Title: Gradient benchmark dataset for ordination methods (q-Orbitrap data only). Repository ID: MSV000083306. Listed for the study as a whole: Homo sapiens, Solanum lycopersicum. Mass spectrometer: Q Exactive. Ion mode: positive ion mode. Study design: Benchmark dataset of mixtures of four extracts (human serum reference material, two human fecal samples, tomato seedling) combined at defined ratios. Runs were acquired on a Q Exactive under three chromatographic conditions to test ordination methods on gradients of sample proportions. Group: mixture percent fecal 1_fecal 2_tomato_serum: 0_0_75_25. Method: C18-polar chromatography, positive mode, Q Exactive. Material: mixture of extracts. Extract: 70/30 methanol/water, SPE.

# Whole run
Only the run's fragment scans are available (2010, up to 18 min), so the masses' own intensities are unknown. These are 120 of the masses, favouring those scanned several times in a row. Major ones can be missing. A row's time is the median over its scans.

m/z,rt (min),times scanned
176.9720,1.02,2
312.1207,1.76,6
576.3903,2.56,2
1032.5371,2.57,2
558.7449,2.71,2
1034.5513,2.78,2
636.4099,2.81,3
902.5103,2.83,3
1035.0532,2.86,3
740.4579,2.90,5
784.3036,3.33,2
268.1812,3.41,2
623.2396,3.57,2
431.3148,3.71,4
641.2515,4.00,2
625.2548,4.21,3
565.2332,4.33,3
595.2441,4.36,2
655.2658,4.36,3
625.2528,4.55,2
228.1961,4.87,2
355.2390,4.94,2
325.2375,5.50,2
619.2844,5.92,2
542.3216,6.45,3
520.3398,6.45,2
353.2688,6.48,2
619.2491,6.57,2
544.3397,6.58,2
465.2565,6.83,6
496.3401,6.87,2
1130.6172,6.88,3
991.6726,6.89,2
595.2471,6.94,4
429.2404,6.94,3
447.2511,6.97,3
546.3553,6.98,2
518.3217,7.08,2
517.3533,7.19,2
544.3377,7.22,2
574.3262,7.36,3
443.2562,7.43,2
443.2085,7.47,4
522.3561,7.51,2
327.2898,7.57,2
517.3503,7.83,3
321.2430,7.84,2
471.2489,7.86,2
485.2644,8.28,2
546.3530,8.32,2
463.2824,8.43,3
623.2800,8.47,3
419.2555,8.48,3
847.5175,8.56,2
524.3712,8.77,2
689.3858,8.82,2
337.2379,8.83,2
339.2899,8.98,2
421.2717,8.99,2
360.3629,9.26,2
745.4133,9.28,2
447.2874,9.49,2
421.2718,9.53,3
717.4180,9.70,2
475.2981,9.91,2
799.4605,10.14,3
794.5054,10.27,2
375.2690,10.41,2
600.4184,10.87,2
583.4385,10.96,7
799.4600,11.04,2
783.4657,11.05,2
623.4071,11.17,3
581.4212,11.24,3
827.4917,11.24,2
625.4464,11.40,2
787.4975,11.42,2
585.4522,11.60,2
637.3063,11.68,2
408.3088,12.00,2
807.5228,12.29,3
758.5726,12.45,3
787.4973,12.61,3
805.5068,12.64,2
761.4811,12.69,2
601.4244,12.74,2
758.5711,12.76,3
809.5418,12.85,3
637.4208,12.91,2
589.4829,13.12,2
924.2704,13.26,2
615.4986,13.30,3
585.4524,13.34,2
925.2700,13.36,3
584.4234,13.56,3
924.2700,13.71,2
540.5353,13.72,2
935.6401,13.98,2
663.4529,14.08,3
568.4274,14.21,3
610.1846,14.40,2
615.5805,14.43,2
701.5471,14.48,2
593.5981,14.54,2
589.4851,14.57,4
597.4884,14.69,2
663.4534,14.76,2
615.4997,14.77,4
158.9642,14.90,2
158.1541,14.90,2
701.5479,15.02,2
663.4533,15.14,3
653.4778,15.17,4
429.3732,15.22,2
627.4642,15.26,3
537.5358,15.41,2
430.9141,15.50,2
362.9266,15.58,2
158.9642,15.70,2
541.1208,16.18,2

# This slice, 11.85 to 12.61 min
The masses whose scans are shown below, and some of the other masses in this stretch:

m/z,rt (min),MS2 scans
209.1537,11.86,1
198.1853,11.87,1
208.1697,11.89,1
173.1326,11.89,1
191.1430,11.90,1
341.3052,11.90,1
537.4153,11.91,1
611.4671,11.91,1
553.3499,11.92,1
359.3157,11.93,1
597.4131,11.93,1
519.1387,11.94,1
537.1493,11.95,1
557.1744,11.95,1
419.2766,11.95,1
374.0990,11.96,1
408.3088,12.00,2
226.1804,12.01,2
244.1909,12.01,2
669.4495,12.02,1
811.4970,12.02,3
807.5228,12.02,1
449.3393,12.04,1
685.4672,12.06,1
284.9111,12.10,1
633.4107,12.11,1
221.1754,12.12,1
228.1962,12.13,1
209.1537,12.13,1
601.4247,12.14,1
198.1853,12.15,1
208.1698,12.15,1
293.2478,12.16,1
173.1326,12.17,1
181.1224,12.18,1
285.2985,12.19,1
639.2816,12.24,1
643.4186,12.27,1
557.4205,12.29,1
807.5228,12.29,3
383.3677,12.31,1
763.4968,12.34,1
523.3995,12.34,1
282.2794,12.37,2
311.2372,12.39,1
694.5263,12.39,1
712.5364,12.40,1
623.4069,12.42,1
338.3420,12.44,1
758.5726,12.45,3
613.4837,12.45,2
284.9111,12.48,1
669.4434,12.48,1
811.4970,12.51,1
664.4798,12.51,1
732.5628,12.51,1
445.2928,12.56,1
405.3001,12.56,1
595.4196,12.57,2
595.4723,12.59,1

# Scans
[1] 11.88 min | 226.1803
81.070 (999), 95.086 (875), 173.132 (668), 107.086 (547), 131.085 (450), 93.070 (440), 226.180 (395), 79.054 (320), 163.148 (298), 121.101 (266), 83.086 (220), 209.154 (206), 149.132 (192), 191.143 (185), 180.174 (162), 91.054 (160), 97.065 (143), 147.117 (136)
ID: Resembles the [M+H-H2O]+ spectrum of Brassylic acid (O=C(O)CCCCCCCCCCCC(=O)O, m/z 227.1642); the precursor differs by +HN -O. Ion formula C13H24NO2+. Suggests O replaced by NH (such as acid to amide). The formula is firmer than the structure.
Peak assignments: 79.054: C6H7+ (C7H17NO2 lost) | 81.070: C6H9+ (C7H15NO2 lost) | 83.086: C6H11+ (C7H13NO2 lost) | 91.054: C7H7+ | 93.070: C7H9+ (C6H15NO2 lost) | 95.086: C7H11+ (C6H13NO2 lost) | 97.065: C6H9O+ (C7H15NO lost) | 107.086: C8H11+ (C5H13NO2 lost) | 131.085: C10H11+ | 147.117: C11H15+ | 149.132: C11H17+ (C2H7NO2 lost) | 163.148: C12H19+ (CH5NO2 lost) | 173.132: C13H17+ (2 H2O + NH3 lost) | 180.174: C12H22N+ (CH2O2 lost) | 191.143: C13H19O+ (H2O + NH3 lost) | 209.154: C13H21O2+ (NH3 lost) | 226.180: C13H24NO2+ precursor

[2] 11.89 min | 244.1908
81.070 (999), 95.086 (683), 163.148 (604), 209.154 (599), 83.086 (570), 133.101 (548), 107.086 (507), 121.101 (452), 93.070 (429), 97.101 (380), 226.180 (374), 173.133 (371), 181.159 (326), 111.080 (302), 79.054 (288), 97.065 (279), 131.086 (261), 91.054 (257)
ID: The ion is C13H26NO3+.
Chance of each structure for C13H25NO3 [M+H]+: 13-amino-13-oxotridecanoic acid, NC(=O)CCCCCCCCCCCC(=O)O (in silico): 0.13 | something else: 0.87
Peak assignments: 79.054: C6H7+ | 81.070: C6H9+ (C7H17NO3 lost) | 83.086: C6H11+ (C7H15NO3 lost) | 91.054: C7H7+ | 93.070: C7H9+ | 95.086: C7H11+ (C6H15NO3 lost) | 97.065: C6H9O+ (C7H17NO2 lost) | 97.101: C7H13+ (C6H13NO3 lost) | 107.086: C8H11+ | 111.080: C7H11O+ (C6H15NO2 lost) | 131.086: C10H11+ | 133.101: C10H13+ | 163.148: C12H19+ | 173.133: C13H17+ | 181.159: C12H21O+ (CH5NO2 lost) | 209.154: C13H21O2+ (H2O + NH3 lost) | 226.180: C13H24NO2+ (H2O lost)

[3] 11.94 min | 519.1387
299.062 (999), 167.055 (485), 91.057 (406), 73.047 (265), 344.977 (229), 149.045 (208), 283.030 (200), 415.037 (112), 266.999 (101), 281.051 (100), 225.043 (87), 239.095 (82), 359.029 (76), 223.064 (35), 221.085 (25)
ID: Reads as siloxane background ion.

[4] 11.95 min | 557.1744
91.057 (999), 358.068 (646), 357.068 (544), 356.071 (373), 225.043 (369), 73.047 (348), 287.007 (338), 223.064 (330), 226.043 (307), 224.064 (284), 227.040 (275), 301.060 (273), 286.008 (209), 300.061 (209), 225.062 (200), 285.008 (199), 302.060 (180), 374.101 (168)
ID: Not annotated.

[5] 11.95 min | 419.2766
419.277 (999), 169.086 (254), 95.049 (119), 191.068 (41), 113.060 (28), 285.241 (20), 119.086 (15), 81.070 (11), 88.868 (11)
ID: Low-mass fragments fit 169.086 C9H13O3+, 119.086 C9H11+, 113.060 C6H9O2+, 95.049 C6H7O+.

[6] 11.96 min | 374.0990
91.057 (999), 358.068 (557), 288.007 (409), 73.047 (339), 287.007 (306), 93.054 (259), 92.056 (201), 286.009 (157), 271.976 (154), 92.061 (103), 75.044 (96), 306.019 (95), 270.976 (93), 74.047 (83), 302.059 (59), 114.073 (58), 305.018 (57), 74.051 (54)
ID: Tentative formulas, best first: C18H20N3O2S2+ 0.30. Low-mass fragments fit 93.054 C3H9O3+, 75.044 C3H7O2+.

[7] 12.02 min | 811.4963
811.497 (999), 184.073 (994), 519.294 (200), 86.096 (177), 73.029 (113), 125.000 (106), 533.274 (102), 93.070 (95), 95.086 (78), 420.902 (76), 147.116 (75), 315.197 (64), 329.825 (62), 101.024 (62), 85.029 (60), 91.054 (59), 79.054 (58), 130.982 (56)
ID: Low-mass fragments fit 147.116 C11H15+, 101.024 C4H5O3+, 95.086 C7H11+, 93.070 C7H9+, 86.096 C5H12N+, 85.029 C4H5O2+, 79.054 C6H7+, 73.029 C3H5O2+.

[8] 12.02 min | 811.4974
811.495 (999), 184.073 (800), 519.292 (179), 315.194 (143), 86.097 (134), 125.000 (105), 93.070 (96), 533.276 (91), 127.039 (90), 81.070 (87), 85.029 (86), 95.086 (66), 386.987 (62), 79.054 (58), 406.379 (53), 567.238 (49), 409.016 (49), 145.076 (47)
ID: Low-mass fragments fit 145.076 C9H9N2+, 127.039 C6H7O3+, 95.086 C7H11+, 93.070 C7H9+, 86.097 C5H12N+, 85.029 C4H5O2+, 81.070 C6H9+, 79.054 C6H7+.

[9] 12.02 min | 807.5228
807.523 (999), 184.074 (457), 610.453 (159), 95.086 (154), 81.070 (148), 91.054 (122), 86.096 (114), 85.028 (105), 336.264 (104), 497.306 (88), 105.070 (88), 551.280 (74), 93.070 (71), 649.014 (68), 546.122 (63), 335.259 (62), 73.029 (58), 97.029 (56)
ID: Low-mass fragments fit 105.070 C8H9+, 97.029 C5H5O2+, 95.086 C7H11+, 93.070 C7H9+, 91.054 C7H7+, 86.096 C5H12N+, 85.028 C4H5O2+, 81.070 C6H9+, 73.029 C3H5O2+. Possible markers: 91.054 (benzyl or tropylium).

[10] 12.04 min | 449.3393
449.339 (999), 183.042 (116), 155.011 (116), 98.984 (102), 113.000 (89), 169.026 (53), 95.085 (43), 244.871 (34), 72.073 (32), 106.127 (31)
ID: The ion is C29H46NaO2+. Likely class: Prenol lipids. Another ion of the same compound would help confirm this.
Peak assignments: 95.085: C7H11+ | 169.026: C9H6NaO2+ | 183.042: C10H8NaO2+ | 449.339: C29H46NaO2+ precursor

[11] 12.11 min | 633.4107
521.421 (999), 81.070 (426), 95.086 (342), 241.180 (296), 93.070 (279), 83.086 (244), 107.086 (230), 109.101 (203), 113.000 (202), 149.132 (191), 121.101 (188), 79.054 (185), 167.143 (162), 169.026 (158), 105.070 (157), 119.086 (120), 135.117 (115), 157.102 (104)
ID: A weak lead: PA 30:2;O, C33H61O9P, [M+H]+.
Peak assignments: 79.054: C6H7+ | 81.070: C6H9+ | 83.086: C6H11+ | 93.070: C7H9+ | 95.086: C7H11+ | 105.070: C8H9+ | 107.086: C8H11+ | 109.101: C8H13+ | 113.000: CH6O4P+ | 119.086: C9H11+ | 135.117: C10H15+ | 149.132: C11H17+ | 157.102: C12H13+ | 167.143: C11H19O+ | 169.026: C4H10O5P+ | 241.180: C14H25O3+ | 521.421: C32H57O5+ (CH5O4P lost)

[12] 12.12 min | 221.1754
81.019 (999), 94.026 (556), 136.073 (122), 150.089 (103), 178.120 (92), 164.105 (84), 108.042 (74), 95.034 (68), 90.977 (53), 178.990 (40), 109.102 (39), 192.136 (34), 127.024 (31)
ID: Tentative formulas, best first: C11H25O4+ 0.39.

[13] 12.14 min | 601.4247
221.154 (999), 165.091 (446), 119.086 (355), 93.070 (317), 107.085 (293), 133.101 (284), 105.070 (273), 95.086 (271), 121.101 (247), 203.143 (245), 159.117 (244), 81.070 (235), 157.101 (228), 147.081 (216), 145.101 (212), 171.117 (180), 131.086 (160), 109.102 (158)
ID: The ion is C40H57O4+. Likely class: Prenol lipids.
Peak assignments: 81.070: C6H9+ | 93.070: C7H9+ | 95.086: C7H11+ | 105.070: C8H9+ | 107.085: C8H11+ | 109.102: C8H13+ | 119.086: C9H11+ | 131.086: C10H11+ | 133.101: C10H13+ | 145.101: C11H13+ | 147.081: C10H11O+ | 157.101: C12H13+ | 159.117: C12H15+ | 165.091: C10H13O2+ | 171.117: C13H15+ | 203.143: C14H19O+ | 221.154: C14H21O2+

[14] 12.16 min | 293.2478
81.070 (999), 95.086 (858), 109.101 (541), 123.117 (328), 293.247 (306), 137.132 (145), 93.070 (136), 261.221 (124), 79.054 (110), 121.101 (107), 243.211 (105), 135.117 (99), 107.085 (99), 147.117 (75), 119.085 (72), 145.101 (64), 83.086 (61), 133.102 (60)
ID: Likely formula C19H32O2 ([M+H]+, ion C19H33O2+). Likely class: Fatty Acyls.
Peak assignments: 79.054: C6H7+ | 81.070: C6H9+ | 83.086: C6H11+ | 93.070: C7H9+ | 95.086: C7H11+ (C12H22O2 lost) | 107.085: C8H11+ (C11H22O2 lost) | 109.101: C8H13+ (C11H20O2 lost) | 119.085: C9H11+ (C10H22O2 lost) | 123.117: C9H15+ (C10H18O2 lost) | 133.102: C10H13+ (C9H20O2 lost) | 135.117: C10H15+ (C9H18O2 lost) | 137.132: C10H17+ (C9H16O2 lost) | 145.101: C11H13+ | 147.117: C11H15+ (C8H18O2 lost) | 243.211: C18H27+ | 261.221: C18H29O+ (CH4O lost) | 293.247: C19H33O2+ precursor

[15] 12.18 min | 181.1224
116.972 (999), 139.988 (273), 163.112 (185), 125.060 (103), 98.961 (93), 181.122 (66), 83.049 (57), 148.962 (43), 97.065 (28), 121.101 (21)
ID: Tentative composition C11H17O2+. The call may need more than this one scan. Some main peaks are unassigned, so the spectrum may be mixed.

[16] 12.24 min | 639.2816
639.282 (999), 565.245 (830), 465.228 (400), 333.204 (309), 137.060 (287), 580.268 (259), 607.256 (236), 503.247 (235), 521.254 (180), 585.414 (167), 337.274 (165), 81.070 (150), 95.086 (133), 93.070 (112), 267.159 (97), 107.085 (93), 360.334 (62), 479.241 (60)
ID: Tentative composition C36H39N4O7+.
Peak assignments: 81.070: C6H9+ | 93.070: C7H9+ | 95.086: C7H11+ | 107.085: C8H11+ | 137.060: C8H9O2+ | 267.159: C15H23O4+ | 333.204: C18H27N3O3+• | 503.247: C34H33NO3+• | 565.245: C33H33N4O5+ (C3H6O2 lost) | 607.256: C35H35N4O6+ (CH4O lost) | 639.282: C36H39N4O7+ precursor

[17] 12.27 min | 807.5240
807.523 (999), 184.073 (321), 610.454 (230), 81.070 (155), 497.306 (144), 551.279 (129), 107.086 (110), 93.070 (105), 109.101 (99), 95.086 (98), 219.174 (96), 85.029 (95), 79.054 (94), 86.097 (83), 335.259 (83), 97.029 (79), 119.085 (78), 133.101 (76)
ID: Low-mass fragments fit 133.101 C10H13+, 119.085 C9H11+, 109.101 C8H13+, 107.086 C8H11+, 97.029 C5H5O2+, 95.086 C7H11+, 93.070 C7H9+, 86.097 C5H12N+, 85.029 C4H5O2+, 81.070 C6H9+, 79.054 C6H7+.

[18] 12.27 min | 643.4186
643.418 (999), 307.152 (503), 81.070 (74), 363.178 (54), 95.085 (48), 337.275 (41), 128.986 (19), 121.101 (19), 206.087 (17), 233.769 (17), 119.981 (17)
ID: Likely formula C36H60O8 ([M+Na]+, ion C36H60NaO8+).
Peak assignments: 81.070: C6H9+ | 95.085: C7H11+ | 307.152: C15H24NaO5+ | 337.275: C21H37O3+ | 363.178: C18H28NaO6+ | 643.418: C36H60NaO8+ precursor

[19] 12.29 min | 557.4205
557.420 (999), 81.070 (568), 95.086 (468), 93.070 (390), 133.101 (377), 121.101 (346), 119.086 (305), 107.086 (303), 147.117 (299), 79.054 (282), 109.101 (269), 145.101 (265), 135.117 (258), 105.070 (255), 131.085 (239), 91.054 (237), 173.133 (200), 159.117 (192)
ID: The ion is C35H57O5+.
Peak assignments: 79.054: C6H7+ | 81.070: C6H9+ | 91.054: C7H7+ | 93.070: C7H9+ | 95.086: C7H11+ | 105.070: C8H9+ | 107.086: C8H11+ | 109.101: C8H13+ | 119.086: C9H11+ | 131.085: C10H11+ | 133.101: C10H13+ | 135.117: C10H15+ | 145.101: C11H13+ | 147.117: C11H15+ | 159.117: C12H15+ | 173.133: C13H17+ | 557.420: C35H57O5+ precursor

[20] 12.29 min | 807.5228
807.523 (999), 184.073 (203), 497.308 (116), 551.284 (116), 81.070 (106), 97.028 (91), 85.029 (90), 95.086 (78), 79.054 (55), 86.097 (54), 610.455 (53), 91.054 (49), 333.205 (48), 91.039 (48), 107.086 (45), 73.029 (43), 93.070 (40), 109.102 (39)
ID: Low-mass fragments fit 109.102 C8H13+, 107.086 C8H11+, 97.028 C5H5O2+, 95.086 C7H11+, 93.070 C7H9+, 91.054 C7H7+, 91.039 C3H7O3+, 86.097 C5H12N+, 85.029 C4H5O2+, 81.070 C6H9+, 79.054 C6H7+, 73.029 C3H5O2+. Possible markers: 91.054 (benzyl or tropylium).

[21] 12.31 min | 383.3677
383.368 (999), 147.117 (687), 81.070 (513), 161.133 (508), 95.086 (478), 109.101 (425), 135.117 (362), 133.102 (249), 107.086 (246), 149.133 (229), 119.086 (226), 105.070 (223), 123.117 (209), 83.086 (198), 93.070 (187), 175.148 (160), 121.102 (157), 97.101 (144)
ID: The ion is C28H47+.
Peak assignments: 81.070: C6H9+ | 83.086: C6H11+ | 93.070: C7H9+ | 95.086: C7H11+ | 97.101: C7H13+ | 105.070: C8H9+ | 107.086: C8H11+ | 109.101: C8H13+ | 119.086: C9H11+ | 123.117: C9H15+ | 133.102: C10H13+ | 135.117: C10H15+ | 147.117: C11H15+ | 149.133: C11H17+ | 161.133: C12H17+ | 175.148: C13H19+ | 383.368: C28H47+ precursor

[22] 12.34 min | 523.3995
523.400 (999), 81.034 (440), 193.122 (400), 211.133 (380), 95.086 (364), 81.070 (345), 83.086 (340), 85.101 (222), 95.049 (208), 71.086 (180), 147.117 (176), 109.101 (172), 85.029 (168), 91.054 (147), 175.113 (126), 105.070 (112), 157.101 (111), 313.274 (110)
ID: The ion is C31H55O6+.
Peak assignments: 71.086: C5H11+ | 81.034: C5H5O+ | 81.070: C6H9+ | 83.086: C6H11+ | 85.029: C4H5O2+ | 85.101: C6H13+ | 91.054: C7H7+ | 95.049: C6H7O+ | 95.086: C7H11+ | 105.070: C8H9+ | 109.101: C8H13+ | 147.117: C11H15+ | 157.101: C12H13+ | 175.113: C12H15O+ | 193.122: C12H17O2+ | 211.133: C12H19O3+ | 313.274: C19H37O3+ | 523.400: C31H55O6+ precursor

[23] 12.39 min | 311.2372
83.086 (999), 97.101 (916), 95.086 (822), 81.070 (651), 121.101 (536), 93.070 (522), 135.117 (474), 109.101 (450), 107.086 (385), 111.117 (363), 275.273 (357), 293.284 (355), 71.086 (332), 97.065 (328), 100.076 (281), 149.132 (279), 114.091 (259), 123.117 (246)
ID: Tentative composition C22H31O+.
Chance of each structure for C22H30O [M+H]+: Desogestrel, C#CC1(O)CCC2C3CCC4=CCCCC4C3C(=C)CC21CC: 0.20 | C#CC1(O)CCC2C3C(C)CC4=C(CCC(=C)C4)C3CCC21C: 0.03 | something else: 0.77
Peak assignments: 71.086: C5H11+ | 81.070: C6H9+ | 83.086: C6H11+ | 93.070: C7H9+ | 95.086: C7H11+ | 97.065: C6H9O+ | 97.101: C7H13+ | 107.086: C8H11+ | 109.101: C8H13+ | 111.117: C8H15+ | 123.117: C9H15+ (C13H16O lost) | 135.117: C10H15+ (C12H16O lost) | 149.132: C11H17+ (C11H14O lost)

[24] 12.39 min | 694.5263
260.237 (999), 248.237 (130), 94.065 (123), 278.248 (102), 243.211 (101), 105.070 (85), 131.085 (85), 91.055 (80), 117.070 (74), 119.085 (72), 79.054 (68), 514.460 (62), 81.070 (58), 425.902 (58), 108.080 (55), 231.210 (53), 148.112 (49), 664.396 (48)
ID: A weak lead: HexCer 34:4;O2, C40H71NO8, [M+H]+.
Peak assignments: 79.054: C6H7+ | 81.070: C6H9+ | 91.055: C7H7+ | 94.065: C6H8N+ | 105.070: C8H9+ | 108.080: C7H10N+ | 117.070: C9H9+ | 119.085: C9H11+ | 131.085: C10H11+ | 148.112: C10H14N+ | 231.210: C17H27+ | 243.211: C18H27+ | 248.237: C17H30N+ | 260.237: C18H30N+ | 278.248: C18H32NO+

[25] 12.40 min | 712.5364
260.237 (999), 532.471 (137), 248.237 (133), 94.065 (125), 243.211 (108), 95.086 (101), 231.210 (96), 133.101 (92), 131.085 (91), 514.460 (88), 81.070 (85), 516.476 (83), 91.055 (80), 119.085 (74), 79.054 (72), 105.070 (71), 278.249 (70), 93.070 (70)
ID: A weak lead: HexCer 34:3;O3, C40H73NO9, [M+H]+.
Peak assignments: 79.054: C6H7+ | 81.070: C6H9+ | 91.055: C7H7+ | 93.070: C7H9+ | 94.065: C6H8N+ | 95.086: C7H11+ | 105.070: C8H9+ | 119.085: C9H11+ | 131.085: C10H11+ | 133.101: C10H13+ | 231.210: C17H27+ | 243.211: C18H27+ | 248.237: C17H30N+ | 260.237: C18H30N+ | 278.249: C18H32NO+

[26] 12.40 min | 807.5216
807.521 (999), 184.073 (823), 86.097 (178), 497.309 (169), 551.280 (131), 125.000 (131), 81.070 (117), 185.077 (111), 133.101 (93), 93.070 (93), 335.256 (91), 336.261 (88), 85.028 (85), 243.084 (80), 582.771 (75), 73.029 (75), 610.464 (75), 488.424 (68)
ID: Low-mass fragments fit 133.101 C10H13+, 93.070 C7H9+, 86.097 C5H12N+, 85.028 C4H5O2+, 81.070 C6H9+, 73.029 C3H5O2+.

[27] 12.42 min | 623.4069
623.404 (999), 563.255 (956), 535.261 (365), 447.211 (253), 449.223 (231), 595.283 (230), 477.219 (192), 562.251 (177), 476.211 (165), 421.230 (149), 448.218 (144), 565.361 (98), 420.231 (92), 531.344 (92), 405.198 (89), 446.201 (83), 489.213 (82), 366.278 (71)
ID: Tentative composition C40H56NaO4+. Another ion of the same compound would help confirm this.

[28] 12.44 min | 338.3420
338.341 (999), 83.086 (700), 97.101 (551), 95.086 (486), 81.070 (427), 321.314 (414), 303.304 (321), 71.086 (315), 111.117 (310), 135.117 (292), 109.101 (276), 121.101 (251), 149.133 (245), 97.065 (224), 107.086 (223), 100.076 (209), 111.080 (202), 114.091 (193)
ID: Likely formula C22H43NO ([M+H]+, ion C22H44NO+).
Peak assignments: 71.086: C5H11+ | 81.070: C6H9+ | 83.086: C6H11+ | 95.086: C7H11+ | 97.065: C6H9O+ | 97.101: C7H13+ | 100.076: C5H10NO+ | 107.086: C8H11+ | 109.101: C8H13+ | 111.080: C7H11O+ | 111.117: C8H15+ | 114.091: C6H12NO+ | 135.117: C10H15+ | 149.133: C11H17+ | 303.304: C22H39+ (H2O + NH3 lost) | 321.314: C22H41O+ (NH3 lost) | 338.341: C22H44NO+ precursor

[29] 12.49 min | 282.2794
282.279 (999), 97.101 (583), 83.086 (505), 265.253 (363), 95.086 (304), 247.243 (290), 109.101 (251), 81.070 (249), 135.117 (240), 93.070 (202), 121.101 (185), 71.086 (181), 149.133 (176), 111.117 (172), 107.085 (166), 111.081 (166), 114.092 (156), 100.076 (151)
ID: A weak lead: FA 18:1 amide, C18H35NO, [M+H]+.
Peak assignments: 71.086: C5H11+ | 81.070: C6H9+ | 83.086: C6H11+ (C12H25NO lost) | 93.070: C7H9+ | 95.086: C7H11+ (C11H25NO lost) | 97.101: C7H13+ (C11H23NO lost) | 100.076: C5H10NO+ (C13H26 lost) | 107.085: C8H11+ | 109.101: C8H13+ (C10H23NO lost) | 111.081: C7H11O+ (C11H25N lost) | 111.117: C8H15+ (C10H21NO lost) | 114.092: C6H12NO+ (C12H24 lost) | 135.117: C10H15+ | 149.133: C11H17+ | 247.243: C18H31+ (H2O + NH3 lost) | 265.253: C18H33O+ (NH3 lost) | 282.279: C18H36NO+ precursor

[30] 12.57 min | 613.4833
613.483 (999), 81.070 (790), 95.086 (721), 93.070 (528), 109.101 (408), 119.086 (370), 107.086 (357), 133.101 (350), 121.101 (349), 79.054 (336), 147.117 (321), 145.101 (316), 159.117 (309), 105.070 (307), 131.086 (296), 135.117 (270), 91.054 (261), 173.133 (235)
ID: The ion is C39H65O5+.
Peak assignments: 79.054: C6H7+ | 81.070: C6H9+ | 91.054: C7H7+ | 93.070: C7H9+ | 95.086: C7H11+ | 105.070: C8H9+ | 107.086: C8H11+ | 109.101: C8H13+ | 119.086: C9H11+ | 131.086: C10H11+ | 133.101: C10H13+ | 135.117: C10H15+ | 145.101: C11H13+ | 147.117: C11H15+ | 159.117: C12H15+ | 173.133: C13H17+ | 613.483: C39H65O5+ precursor

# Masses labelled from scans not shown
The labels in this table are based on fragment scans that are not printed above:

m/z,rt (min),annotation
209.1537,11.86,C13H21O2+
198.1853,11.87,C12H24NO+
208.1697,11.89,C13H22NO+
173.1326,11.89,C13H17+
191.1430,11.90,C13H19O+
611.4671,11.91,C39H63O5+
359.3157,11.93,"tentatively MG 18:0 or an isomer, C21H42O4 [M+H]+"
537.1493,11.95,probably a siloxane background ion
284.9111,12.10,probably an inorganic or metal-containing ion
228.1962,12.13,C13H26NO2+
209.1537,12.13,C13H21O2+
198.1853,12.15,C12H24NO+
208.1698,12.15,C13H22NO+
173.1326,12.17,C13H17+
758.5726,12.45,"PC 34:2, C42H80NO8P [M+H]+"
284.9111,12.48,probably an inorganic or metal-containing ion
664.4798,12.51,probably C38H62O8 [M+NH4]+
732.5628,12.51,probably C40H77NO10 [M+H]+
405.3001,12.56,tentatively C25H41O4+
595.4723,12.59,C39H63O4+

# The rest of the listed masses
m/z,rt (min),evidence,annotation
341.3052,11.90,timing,probably [M+H-H2O]+ of the molecule that gives 359.3157 (tentatively MG 18:0 or an isomer)
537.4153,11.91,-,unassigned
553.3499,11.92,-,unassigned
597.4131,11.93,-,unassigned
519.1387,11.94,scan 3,probably a siloxane background ion
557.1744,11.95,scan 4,unassigned
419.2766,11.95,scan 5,unassigned
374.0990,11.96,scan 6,unassigned
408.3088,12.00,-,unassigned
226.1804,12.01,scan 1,C13H24NO2+
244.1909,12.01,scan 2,C13H26NO3+
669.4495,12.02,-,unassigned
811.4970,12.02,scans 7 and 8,unassigned
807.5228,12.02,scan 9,unassigned
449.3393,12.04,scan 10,probably C29H46NaO2+
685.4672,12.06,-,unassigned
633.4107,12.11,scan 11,"tentatively PA 30:2;O, C33H61O9P [M+H]+"
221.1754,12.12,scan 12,unassigned
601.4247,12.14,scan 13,C40H57O4+
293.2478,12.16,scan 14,probably C19H32O2 [M+H]+
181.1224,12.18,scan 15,tentatively C11H17O2+ (the spectrum may be mixed)
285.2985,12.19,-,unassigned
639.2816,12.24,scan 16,tentatively C36H39N4O7+
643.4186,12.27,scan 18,probably C36H60O8 [M+Na]+
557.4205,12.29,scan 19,C35H57O5+
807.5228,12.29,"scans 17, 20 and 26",unassigned
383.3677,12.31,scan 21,C28H47+
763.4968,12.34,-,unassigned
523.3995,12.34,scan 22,C31H55O6+
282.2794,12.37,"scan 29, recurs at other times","tentatively FA 18:1 amide, C18H35NO [M+H]+, usually a lab contaminant (perhaps background, or a peak's tail)"
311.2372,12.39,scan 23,tentatively C22H31O+
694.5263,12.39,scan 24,"tentatively HexCer 34:4;O2, C40H71NO8 [M+H]+"
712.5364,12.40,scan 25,"tentatively HexCer 34:3;O3, C40H73NO9 [M+H]+"
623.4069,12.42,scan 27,tentatively C40H56NaO4+
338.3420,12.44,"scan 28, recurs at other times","probably C22H43NO [M+H]+ (perhaps background, or a peak's tail)"
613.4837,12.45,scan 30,C39H65O5+
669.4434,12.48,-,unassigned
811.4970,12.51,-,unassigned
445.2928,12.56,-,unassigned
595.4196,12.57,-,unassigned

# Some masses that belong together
- At 11.93 min, 2 masses probably come from one molecule, tentatively MG 18:0 or an isomer (C21H42O4): 359.3157 [M+H]+ and 341.3052 [M+H-H2O]+.